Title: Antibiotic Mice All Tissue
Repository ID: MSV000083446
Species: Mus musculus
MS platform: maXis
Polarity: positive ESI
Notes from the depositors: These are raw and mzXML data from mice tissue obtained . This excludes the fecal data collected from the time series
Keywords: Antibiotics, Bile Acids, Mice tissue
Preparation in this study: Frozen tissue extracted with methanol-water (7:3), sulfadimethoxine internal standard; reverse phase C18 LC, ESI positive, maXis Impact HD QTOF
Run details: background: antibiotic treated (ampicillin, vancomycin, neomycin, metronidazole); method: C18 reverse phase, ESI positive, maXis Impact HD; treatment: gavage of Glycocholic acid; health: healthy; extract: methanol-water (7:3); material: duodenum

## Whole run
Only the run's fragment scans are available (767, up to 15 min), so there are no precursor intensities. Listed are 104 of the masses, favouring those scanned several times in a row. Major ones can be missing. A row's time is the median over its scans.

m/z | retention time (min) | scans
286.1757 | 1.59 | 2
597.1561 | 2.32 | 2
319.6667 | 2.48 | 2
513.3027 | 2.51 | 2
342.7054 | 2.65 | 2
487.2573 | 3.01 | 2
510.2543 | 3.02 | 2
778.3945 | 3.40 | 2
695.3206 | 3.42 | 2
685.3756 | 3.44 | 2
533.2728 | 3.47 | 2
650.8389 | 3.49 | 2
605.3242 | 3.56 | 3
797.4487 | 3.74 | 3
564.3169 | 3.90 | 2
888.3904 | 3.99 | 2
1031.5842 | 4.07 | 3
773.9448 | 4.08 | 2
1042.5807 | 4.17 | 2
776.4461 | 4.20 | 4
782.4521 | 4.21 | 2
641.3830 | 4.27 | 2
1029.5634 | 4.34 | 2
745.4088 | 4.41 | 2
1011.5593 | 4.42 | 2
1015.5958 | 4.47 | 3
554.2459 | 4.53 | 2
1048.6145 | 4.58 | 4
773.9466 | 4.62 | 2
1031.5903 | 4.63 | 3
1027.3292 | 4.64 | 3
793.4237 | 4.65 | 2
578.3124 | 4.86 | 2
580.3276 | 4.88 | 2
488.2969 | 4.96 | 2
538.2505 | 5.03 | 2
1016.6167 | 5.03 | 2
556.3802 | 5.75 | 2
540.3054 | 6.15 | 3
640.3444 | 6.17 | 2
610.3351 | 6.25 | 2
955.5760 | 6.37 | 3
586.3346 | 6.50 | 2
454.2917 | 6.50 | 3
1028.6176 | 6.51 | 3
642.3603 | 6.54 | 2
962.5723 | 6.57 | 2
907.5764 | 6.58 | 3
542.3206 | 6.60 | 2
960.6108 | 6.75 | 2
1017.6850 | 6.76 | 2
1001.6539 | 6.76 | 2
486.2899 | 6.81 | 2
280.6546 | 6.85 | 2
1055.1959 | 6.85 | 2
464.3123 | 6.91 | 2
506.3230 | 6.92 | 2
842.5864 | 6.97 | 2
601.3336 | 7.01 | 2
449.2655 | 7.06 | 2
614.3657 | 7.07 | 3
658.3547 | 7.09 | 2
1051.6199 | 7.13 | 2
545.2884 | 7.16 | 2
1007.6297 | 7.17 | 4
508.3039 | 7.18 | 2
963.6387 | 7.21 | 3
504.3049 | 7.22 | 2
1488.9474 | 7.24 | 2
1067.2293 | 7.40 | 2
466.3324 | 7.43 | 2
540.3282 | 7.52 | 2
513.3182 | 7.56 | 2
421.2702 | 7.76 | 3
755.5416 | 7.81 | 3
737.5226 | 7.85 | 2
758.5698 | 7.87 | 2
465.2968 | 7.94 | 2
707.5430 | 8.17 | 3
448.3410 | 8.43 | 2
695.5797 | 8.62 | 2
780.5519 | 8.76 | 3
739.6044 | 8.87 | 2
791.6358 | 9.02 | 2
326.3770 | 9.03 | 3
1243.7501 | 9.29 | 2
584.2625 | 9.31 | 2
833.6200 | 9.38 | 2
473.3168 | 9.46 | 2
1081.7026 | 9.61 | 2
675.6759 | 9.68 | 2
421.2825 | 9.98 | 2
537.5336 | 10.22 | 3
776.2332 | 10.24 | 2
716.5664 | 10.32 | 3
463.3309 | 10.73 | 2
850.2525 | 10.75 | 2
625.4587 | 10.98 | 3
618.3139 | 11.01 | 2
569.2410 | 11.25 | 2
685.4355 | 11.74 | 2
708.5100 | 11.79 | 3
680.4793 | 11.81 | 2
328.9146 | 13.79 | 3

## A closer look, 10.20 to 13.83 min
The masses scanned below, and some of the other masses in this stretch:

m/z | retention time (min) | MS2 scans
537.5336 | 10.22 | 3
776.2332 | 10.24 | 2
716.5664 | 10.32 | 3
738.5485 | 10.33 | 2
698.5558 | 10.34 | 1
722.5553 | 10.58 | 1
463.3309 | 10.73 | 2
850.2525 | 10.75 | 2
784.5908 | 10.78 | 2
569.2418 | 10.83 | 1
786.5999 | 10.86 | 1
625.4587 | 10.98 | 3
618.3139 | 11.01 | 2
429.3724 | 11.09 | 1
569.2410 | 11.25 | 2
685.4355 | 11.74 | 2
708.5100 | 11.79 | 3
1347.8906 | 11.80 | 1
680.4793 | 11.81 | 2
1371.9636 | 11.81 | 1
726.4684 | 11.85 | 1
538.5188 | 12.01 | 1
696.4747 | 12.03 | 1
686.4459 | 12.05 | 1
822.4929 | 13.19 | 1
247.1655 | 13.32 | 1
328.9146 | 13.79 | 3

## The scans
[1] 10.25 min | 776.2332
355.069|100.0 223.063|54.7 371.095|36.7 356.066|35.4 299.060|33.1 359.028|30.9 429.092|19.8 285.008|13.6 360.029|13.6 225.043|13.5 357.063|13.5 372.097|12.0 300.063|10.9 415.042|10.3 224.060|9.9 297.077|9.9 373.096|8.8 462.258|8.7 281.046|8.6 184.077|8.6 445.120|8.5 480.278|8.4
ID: Reads as siloxane background ion. Estimated probability 0.95.

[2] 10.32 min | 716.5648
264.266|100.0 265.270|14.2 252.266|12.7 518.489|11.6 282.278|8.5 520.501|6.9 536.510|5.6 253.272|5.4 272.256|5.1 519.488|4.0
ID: Probably HexCer 34:1;O3, C40H77NO9, as [M+H]+. Estimated probability 0.71.
Assigned peaks: 519.488 = C38H63+; 518.489 = C34H64NO2+; 282.278 = C18H36NO+; 264.266 = C18H34N+

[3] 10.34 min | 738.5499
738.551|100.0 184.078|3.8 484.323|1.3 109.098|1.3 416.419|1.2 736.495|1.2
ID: Comes out with scan 2, and together they fit one molecule, C40H77NO9, as [M+H]+ there and [M+Na]+ here. That would make the ion C40H77NNaO9+.

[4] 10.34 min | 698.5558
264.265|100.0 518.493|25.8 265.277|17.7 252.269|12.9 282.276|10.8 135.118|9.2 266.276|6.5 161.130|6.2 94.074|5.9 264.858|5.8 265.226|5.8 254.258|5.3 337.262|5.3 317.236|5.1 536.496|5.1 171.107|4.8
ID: Appears at about the same time as scan 2, and the two masses fit one molecule, C40H77NO9, as [M+H]+ there and [M+H-H2O]+ here. The ion is then C40H76NO8+.

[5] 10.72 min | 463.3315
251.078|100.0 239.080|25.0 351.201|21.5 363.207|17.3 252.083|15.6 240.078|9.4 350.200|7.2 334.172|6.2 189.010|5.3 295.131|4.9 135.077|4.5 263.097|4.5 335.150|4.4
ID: Ion formula C30H43N2O2+; adduct and structure open. This scan alone may not settle the call. Much of the strong signal is not assigned to this ion.

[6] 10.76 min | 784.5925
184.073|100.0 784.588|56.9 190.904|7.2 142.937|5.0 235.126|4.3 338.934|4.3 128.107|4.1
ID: A weak lead: SM 38:5;O3, C43H79N2O7P, [M+NH4]+. Estimated probability 0.59.
Assigned peaks: 784.588 = precursor; 184.073 = C5H15NO4P+; 128.107 = C7H14NO+

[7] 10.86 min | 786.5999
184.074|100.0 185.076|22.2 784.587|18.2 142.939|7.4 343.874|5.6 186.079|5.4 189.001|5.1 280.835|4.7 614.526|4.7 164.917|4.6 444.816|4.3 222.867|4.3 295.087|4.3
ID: Lipid: PC 36:2 (C44H84NO8P, [M+H]+).
Assigned peaks: 614.526 = C36H73NO4P+; 184.074 = C5H15NO4P+

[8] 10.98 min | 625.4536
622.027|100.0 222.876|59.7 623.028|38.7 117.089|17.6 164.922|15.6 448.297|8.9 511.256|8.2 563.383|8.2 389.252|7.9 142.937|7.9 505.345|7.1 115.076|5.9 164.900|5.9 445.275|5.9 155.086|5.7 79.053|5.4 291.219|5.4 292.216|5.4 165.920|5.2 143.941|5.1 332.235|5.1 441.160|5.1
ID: Small ions: 155.086 C12H11+, 115.076 C6H11O2+. Formula: undetermined. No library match.

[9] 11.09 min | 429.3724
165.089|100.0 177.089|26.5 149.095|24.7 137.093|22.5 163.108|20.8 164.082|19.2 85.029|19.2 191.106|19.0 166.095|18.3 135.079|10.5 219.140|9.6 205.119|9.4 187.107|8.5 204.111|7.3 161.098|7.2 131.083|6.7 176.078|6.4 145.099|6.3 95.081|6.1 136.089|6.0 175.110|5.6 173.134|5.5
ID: Ion formula C29H49O2+; adduct and structure open. Estimated probability 0.99.
Assigned peaks: 191.106 = C12H15O2+; 175.110 = C12H15O+; 165.089 = C10H13O2+; 164.082 = C10H12O2+•; 135.079 = C9H11O+; 85.029 = C4H5O2+

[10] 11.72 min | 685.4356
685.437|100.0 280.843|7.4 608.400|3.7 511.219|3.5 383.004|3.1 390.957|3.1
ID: Tentative composition C42H63NaO4P+. Another ion of the same compound would help confirm this.

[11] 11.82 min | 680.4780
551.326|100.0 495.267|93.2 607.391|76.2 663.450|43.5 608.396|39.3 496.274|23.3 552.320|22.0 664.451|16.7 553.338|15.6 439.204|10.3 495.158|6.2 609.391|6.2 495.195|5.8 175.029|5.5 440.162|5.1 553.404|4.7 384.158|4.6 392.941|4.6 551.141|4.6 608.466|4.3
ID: Tentative composition C42H67NO4P+. Estimated probability 0.86. Class: Organic phosphoric acids and derivatives.
Assigned peaks: 663.450 = C42H64O4P+ (NH3 lost); 608.396 = C38H57O4P+•; 607.391 = C38H56O4P+ (C4H11N lost); 552.320 = C33H47NO4P+; 551.326 = C34H48O4P+; 496.274 = C30H41O4P+•; 495.267 = C30H40O4P+; 439.204 = C26H32O4P+

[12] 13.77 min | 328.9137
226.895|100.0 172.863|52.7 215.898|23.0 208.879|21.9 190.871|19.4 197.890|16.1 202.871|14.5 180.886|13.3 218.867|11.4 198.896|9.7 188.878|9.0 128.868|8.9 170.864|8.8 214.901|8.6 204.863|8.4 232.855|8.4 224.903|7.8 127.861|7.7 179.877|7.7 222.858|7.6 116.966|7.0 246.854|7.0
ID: Reads as inorganic or metal-containing ion. Estimated probability 0.80.

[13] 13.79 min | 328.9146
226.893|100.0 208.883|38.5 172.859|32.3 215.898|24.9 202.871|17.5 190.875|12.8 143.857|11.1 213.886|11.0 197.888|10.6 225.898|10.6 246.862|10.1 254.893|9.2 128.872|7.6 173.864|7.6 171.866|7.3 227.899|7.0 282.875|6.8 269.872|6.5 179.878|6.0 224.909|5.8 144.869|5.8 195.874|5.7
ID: Reads as inorganic or metal-containing ion. Estimated probability 0.80.

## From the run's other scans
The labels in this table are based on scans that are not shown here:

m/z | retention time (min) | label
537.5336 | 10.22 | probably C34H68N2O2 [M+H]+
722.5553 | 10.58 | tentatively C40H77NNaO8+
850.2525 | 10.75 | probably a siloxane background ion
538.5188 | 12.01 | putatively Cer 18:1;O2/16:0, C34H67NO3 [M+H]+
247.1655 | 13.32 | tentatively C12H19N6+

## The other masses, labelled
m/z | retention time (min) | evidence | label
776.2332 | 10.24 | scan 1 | probably a siloxane background ion
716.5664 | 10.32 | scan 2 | likely HexCer 34:1;O3, C40H77NO9 [M+H]+
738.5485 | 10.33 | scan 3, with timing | probably [M+Na]+ of the molecule that gives 716.5664 (likely HexCer 34:1;O3)
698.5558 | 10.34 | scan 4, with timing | probably [M+H-H2O]+ of the molecule that gives 716.5664 (likely HexCer 34:1;O3)
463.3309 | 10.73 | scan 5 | probably C30H43N2O2+ (the spectrum may be mixed)
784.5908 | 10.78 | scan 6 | tentatively SM 38:5;O3, C43H79N2O7P [M+NH4]+
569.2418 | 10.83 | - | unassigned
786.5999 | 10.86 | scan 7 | PC 36:2, C44H84NO8P [M+H]+
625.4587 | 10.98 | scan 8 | unassigned
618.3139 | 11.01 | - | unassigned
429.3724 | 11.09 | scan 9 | C29H49O2+
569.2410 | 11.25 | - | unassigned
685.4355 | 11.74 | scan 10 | tentatively C42H63NaO4P+
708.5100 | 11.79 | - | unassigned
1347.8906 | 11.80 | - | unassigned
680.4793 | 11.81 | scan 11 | tentatively C42H67NO4P+
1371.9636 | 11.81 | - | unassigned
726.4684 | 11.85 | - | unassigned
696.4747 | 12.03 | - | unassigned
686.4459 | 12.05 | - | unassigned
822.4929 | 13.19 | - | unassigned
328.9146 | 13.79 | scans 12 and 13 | probably an inorganic or metal-containing ion

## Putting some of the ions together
- At 10.32 min, 3 masses probably come from one molecule, likely HexCer 34:1;O3 (C40H77NO9): 716.5664 [M+H]+, 738.5485 [M+Na]+ and 698.5558 [M+H-H2O]+.